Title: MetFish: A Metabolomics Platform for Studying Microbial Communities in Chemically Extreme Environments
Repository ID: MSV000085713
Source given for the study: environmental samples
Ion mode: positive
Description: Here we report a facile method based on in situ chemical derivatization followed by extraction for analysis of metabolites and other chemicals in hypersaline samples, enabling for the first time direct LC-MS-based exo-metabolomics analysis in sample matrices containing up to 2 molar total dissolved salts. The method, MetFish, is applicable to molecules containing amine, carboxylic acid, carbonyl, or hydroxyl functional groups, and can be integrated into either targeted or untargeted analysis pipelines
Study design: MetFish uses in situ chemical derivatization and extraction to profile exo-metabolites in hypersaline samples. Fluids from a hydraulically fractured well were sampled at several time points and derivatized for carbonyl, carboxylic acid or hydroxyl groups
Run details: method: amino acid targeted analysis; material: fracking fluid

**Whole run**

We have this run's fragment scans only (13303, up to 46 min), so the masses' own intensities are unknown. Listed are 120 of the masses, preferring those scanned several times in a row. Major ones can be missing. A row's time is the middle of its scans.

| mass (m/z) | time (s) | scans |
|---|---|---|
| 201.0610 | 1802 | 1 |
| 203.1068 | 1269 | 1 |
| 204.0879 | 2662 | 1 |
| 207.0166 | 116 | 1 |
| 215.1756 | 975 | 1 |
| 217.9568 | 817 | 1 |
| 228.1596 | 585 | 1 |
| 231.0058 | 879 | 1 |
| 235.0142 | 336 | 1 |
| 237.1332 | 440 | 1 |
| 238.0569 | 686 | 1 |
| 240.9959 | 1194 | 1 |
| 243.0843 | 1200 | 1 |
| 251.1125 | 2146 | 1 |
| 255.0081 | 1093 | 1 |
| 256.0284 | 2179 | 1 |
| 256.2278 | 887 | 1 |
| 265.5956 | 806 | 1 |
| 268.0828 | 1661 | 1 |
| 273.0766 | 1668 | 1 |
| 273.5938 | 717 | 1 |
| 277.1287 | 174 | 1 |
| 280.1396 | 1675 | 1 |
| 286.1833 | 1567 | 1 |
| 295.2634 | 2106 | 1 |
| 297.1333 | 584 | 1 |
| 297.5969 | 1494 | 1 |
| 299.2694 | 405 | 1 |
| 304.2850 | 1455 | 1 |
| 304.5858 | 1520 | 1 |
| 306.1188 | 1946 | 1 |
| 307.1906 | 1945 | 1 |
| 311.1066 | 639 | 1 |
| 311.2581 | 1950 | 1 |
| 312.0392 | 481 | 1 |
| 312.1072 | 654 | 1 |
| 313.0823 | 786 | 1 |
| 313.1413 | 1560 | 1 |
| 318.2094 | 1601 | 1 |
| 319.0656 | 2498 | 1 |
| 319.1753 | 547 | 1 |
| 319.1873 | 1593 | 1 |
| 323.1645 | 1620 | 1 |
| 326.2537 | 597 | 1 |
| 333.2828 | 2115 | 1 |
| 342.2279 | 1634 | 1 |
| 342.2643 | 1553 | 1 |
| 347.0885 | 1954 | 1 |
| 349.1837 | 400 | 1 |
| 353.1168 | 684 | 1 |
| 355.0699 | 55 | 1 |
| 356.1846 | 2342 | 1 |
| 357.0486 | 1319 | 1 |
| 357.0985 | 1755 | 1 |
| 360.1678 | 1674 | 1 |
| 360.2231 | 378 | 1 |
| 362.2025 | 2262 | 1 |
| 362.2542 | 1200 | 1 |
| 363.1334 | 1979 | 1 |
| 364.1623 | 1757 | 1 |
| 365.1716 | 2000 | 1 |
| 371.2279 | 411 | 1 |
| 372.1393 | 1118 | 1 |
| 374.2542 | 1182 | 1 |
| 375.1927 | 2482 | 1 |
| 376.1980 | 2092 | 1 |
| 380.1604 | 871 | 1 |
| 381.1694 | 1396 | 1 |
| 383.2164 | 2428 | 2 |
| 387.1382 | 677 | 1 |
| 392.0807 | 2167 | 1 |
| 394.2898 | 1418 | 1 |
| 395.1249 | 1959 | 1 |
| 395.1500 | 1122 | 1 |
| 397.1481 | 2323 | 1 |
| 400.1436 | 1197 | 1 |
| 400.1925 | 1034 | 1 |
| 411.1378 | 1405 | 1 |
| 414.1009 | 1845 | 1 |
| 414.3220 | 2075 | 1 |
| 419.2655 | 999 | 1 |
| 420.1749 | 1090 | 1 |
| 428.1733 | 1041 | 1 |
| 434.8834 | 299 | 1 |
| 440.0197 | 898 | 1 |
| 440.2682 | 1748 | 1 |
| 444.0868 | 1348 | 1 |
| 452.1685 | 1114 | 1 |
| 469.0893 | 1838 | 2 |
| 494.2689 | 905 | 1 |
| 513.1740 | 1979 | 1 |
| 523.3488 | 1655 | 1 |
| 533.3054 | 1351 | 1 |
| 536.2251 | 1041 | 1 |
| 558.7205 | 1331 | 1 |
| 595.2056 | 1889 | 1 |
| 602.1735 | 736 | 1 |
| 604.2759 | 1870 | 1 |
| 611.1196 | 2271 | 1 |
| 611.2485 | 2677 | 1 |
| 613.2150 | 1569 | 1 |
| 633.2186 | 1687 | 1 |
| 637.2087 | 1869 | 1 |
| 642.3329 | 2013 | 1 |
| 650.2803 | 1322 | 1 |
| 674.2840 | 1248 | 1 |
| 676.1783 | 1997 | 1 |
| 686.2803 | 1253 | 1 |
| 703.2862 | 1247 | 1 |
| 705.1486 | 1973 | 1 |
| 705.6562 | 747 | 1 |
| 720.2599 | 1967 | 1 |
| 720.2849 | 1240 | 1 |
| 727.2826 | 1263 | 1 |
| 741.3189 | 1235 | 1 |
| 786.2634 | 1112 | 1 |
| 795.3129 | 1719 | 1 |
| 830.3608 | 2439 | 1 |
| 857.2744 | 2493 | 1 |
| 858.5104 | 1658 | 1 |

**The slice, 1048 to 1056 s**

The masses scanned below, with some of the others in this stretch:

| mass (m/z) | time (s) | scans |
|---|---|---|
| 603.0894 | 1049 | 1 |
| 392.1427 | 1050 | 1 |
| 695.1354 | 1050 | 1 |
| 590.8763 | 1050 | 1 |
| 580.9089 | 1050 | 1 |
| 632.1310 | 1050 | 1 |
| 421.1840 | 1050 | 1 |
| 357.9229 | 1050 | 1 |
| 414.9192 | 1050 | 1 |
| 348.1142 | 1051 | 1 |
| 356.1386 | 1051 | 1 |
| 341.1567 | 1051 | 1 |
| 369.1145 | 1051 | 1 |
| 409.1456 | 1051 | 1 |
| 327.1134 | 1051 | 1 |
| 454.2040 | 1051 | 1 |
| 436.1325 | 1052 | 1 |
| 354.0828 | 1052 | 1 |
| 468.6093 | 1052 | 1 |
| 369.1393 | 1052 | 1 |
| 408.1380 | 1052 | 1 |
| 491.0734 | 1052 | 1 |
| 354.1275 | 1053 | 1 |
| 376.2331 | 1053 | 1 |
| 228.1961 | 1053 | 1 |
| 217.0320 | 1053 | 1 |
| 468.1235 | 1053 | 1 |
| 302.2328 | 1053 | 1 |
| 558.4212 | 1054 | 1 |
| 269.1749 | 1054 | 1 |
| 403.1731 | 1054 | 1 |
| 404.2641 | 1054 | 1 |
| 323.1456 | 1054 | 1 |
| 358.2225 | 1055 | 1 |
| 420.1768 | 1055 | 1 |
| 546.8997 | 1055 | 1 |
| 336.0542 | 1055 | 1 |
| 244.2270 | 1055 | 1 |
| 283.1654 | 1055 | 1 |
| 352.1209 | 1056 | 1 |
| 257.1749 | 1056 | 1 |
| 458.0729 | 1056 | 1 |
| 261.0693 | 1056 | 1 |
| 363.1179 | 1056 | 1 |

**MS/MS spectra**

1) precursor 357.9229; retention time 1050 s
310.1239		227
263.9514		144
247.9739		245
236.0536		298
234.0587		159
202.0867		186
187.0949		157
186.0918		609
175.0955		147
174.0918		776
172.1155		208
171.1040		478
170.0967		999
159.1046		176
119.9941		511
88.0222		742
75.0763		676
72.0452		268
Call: Low-mass fragments fit 72.0452 C3H6NO+.

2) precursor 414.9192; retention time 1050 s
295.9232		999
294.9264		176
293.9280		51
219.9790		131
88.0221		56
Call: Reads as inorganic or metal-containing ion.

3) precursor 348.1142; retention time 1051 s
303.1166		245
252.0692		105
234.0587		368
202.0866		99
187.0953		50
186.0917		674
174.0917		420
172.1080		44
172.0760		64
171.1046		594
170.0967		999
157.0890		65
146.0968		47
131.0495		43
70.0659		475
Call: Low-mass fragments fit 70.0659 C4H8N+. Possible markers: 70.0659 (proline immonium).

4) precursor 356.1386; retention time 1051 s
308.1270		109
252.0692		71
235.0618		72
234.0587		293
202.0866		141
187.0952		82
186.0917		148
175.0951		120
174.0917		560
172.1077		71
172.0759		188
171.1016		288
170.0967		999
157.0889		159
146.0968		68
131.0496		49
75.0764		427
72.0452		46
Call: Low-mass fragments fit 146.0968 C10H12N+.

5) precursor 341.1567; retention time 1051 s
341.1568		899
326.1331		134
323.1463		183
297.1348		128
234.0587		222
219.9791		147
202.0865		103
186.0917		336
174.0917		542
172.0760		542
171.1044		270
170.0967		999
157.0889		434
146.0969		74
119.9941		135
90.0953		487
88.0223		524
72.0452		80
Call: Precursor loses H2O to 323.1463. Low-mass fragments fit 72.0452 C3H6NO+.

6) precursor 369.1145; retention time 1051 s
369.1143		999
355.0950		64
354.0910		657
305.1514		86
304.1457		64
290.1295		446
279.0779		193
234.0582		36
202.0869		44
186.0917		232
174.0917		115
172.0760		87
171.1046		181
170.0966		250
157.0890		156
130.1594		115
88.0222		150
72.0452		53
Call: Low-mass fragments fit 130.1594 C8H20N+, 72.0452 C3H6NO+.

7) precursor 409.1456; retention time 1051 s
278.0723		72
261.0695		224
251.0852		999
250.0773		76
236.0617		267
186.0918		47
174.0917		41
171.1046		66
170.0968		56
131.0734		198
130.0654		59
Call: Low-mass fragments fit 130.0654 C9H8N+.

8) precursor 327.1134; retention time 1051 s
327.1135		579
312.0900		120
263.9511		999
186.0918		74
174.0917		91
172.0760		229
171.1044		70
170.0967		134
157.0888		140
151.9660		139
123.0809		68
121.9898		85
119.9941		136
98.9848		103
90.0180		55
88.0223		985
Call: Low-mass fragments fit 123.0809 C8H11O+.

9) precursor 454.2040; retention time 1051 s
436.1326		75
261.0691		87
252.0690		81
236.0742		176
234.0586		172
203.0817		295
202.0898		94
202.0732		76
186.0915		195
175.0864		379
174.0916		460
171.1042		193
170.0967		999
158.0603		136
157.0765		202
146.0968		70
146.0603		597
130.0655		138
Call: Low-mass fragments fit 157.0765 C10H9N2+, 146.0968 C10H12N+, 130.0655 C9H8N+.

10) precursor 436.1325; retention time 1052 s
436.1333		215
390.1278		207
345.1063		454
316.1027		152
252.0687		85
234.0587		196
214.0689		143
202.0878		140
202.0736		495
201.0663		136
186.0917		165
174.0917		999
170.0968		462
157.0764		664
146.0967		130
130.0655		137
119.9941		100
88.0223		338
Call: Precursor loses CH2O2 to 390.1278. Low-mass fragments fit 157.0764 C10H9N2+, 146.0967 C10H12N+, 130.0655 C9H8N+. Ranked ion formulas (unconfirmed): C15H26N5O6S2+ 0.09.

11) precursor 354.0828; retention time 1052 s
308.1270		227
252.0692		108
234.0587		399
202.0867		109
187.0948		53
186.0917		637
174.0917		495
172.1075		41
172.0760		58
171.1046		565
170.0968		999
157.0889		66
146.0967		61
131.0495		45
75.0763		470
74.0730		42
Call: Ranked ion formulas (unconfirmed): C16H20NO4S2+ 0.62. Top candidate: [M+H]+ of C16H19NO4S2. Assuming C16H20NO4S2+: peaks explained: 252.0692 C12H14NO3S+, 234.0587 C12H12NO2S+, 202.0867 C12H12NO2+, 186.0917 C12H12NO+, 172.0760 C11H10NO+, 146.0967 C10H12N+, 131.0495 C9H7O+.

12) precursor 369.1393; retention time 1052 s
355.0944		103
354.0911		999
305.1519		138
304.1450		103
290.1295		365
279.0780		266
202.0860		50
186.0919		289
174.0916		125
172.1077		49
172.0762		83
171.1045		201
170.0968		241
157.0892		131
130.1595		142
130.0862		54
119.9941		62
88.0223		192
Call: Low-mass fragments fit 130.1595 C8H20N+.

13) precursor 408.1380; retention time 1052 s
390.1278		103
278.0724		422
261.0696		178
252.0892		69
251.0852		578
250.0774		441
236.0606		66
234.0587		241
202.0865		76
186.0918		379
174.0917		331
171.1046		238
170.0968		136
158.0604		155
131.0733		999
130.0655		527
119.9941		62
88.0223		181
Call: Likely formula C22H21N3O3S ([M+H]+, ion C22H22N3O3S+).
Peak assignments: m/z 88.0223 C3H6NS+ | m/z 130.0655 C9H8N+ | m/z 131.0733 C9H9N+• | m/z 158.0604 C10H8NO+ | m/z 186.0918 C12H12NO+ | m/z 202.0865 C12H12NO2+ | m/z 234.0587 C12H12NO2S+ | m/z 250.0774 C12H14N2O2S+• | m/z 251.0852 C12H15N2O2S+ | m/z 261.0696 C13H13N2O2S+ | m/z 390.1278 C22H20N3O2S+

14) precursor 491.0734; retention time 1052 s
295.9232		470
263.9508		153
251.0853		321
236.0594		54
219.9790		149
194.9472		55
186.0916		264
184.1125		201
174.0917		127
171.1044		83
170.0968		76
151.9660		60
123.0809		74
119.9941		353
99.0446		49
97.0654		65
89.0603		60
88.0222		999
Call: Low-mass fragments fit 123.0809 C8H11O+, 97.0654 C6H9O+, 89.0603 C4H9O2+.

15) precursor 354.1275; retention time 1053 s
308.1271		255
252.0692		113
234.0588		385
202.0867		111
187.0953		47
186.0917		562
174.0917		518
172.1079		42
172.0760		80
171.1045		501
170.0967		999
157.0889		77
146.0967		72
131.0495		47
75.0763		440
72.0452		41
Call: Likely formula C19H19N3O2S ([M+H]+, ion C19H20N3O2S+).
Chance of each structure for C19H19N3O2S [M+H]+: CN(C)c1cccc2c(S(=O)(=O)NN=Cc3ccccc3)cccc12 22% | not listed 78%
Peak assignments: m/z 72.0452 C3H6NO+ | m/z 131.0495 C9H7O+ | m/z 146.0967 C10H12N+ | m/z 172.0760 C11H10NO+ | m/z 186.0917 C12H12NO+ | m/z 202.0867 C12H12NO2+ | m/z 234.0588 C12H12NO2S+

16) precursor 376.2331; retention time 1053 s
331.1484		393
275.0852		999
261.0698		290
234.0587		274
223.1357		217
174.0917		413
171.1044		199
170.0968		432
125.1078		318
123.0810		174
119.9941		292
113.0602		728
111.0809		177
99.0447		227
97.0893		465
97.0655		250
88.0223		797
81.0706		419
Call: Best ion formula, uncertain: C18H34NO7+. This scan alone may not settle the call.
Peak assignments: m/z 81.0706 C6H9+ | m/z 97.0655 C6H9O+ | m/z 99.0447 C5H7O2+ | m/z 111.0809 C7H11O+ | m/z 113.0602 C6H9O2+ | m/z 123.0810 C8H11O+

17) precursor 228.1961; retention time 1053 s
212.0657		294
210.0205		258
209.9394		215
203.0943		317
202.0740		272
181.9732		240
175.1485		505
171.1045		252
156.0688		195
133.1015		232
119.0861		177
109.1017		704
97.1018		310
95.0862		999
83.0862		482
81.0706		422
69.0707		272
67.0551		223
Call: Composition C13H26NO2+; not identified further.
Peak assignments: m/z 67.0551 C5H7+ | m/z 69.0707 C5H9+ | m/z 81.0706 C6H9+ | m/z 83.0862 C6H11+ | m/z 95.0862 C7H11+ | m/z 97.1018 C7H13+ | m/z 109.1017 C8H13+ | m/z 119.0861 C9H11+ | m/z 133.1015 C10H13+ | m/z 175.1485 C13H19+

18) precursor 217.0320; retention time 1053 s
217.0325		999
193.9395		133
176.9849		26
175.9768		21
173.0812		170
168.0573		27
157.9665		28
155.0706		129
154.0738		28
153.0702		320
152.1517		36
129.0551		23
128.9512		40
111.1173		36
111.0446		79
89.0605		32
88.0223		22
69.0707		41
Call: Best ion formula, uncertain: C12H9O2S+.

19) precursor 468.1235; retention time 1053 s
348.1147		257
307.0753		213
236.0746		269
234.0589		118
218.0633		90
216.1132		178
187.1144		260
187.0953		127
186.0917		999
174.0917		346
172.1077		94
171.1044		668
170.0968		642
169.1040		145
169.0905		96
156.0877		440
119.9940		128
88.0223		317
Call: No confident match or formula.

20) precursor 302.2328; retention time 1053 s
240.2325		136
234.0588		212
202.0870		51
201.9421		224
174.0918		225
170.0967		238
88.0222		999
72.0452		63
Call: Low-mass fragments fit 72.0452 C3H6NO+.

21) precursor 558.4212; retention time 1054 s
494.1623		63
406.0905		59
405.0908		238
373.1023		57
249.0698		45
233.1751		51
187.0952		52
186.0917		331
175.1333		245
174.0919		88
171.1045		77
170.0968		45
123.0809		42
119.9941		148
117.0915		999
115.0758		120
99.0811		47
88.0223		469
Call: Best ion formula, uncertain: C27H60NO10+. This spectrum alone may not be enough to confirm it.
Peak assignments: m/z 99.0811 C6H11O+ | m/z 115.0758 C6H11O2+ | m/z 117.0915 C6H13O2+ | m/z 123.0809 C8H11O+ | m/z 175.1333 C9H19O3+ | m/z 186.0917 C12H12NO+ | m/z 233.1751 C12H25O4+

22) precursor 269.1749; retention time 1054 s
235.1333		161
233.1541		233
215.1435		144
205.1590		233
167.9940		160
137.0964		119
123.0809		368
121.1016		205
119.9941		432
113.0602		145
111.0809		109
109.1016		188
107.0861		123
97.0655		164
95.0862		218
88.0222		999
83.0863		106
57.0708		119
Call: Likely formula C15H24O4 ([M+H]+, ion C15H25O4+).
Peak assignments: m/z 57.0708 C4H9+ | m/z 83.0863 C6H11+ | m/z 95.0862 C7H11+ | m/z 97.0655 C6H9O+ | m/z 107.0861 C8H11+ | m/z 109.1016 C8H13+ | m/z 111.0809 C7H11O+ | m/z 113.0602 C6H9O2+ | m/z 121.1016 C9H13+ | m/z 123.0809 C8H11O+ | m/z 137.0964 C9H13O+ | m/z 205.1590 C14H21O+ | m/z 215.1435 C15H19O+ | m/z 233.1541 C15H21O2+ | m/z 235.1333 C14H19O3+

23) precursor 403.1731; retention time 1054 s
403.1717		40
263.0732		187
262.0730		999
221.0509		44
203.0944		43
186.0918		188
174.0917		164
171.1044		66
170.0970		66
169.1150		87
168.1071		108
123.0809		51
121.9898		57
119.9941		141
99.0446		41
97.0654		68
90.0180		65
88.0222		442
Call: Low-mass fragments fit 123.0809 C8H11O+, 97.0654 C6H9O+.

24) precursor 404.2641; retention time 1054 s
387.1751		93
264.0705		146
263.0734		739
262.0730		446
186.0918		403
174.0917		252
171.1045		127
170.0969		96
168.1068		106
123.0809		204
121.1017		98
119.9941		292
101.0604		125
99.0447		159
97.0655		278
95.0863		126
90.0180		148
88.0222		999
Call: Low-mass fragments fit 123.0809 C8H11O+, 121.1017 C9H13+, 101.0604 C5H9O2+, 99.0447 C5H7O2+, 97.0655 C6H9O+, 95.0863 C7H11+.

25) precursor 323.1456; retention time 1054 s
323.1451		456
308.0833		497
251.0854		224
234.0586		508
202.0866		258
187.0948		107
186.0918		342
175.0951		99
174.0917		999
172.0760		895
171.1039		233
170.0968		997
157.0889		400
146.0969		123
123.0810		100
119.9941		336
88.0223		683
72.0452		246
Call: Low-mass fragments fit 123.0810 C8H11O+, 72.0452 C3H6NO+. Ranked ion formulas (unconfirmed): C12H23N2O8+ 0.14.

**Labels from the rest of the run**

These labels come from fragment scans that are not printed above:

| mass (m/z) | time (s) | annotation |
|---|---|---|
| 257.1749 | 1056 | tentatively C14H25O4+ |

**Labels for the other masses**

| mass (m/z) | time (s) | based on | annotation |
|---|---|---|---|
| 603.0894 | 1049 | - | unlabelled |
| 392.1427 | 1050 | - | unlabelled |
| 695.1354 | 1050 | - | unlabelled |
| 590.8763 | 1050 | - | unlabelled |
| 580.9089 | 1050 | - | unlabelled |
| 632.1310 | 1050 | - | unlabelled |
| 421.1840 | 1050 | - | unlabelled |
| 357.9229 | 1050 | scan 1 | unlabelled |
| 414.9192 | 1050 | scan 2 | probably an inorganic or metal-containing ion |
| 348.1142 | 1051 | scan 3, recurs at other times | unlabelled (perhaps background, or a peak's tail) |
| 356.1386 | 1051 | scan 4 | unlabelled |
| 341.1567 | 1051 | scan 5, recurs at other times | unlabelled (perhaps background, or a peak's tail) |
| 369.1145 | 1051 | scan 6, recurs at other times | unlabelled (perhaps background, or a peak's tail) |
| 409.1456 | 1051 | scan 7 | unlabelled |
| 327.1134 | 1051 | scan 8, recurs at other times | unlabelled (perhaps background, or a peak's tail) |
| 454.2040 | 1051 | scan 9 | unlabelled |
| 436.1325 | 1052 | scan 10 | unlabelled |
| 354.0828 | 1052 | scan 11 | unlabelled |
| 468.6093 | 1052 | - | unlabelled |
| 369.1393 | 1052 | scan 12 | unlabelled |
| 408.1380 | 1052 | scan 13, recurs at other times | probably C22H21N3O3S [M+H]+ (perhaps background, or a peak's tail) |
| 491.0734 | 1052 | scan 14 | unlabelled |
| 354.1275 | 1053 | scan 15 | probably C19H19N3O2S [M+H]+ |
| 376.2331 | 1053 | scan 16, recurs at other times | tentatively C18H34NO7+ (perhaps background, or a peak's tail) |
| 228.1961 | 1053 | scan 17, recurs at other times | C13H26NO2+ (perhaps background, or a peak's tail) |
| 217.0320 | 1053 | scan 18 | tentatively C12H9O2S+ |
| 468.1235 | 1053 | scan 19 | unlabelled |
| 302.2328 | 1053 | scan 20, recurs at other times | unlabelled (perhaps background, or a peak's tail) |
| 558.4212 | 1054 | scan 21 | tentatively C27H60NO10+ |
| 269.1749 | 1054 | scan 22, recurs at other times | probably C15H24O4 [M+H]+ (perhaps background, or a peak's tail) |
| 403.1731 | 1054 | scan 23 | unlabelled |
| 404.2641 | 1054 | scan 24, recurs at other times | unlabelled (perhaps background, or a peak's tail) |
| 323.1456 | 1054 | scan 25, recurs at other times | unlabelled (perhaps background, or a peak's tail) |
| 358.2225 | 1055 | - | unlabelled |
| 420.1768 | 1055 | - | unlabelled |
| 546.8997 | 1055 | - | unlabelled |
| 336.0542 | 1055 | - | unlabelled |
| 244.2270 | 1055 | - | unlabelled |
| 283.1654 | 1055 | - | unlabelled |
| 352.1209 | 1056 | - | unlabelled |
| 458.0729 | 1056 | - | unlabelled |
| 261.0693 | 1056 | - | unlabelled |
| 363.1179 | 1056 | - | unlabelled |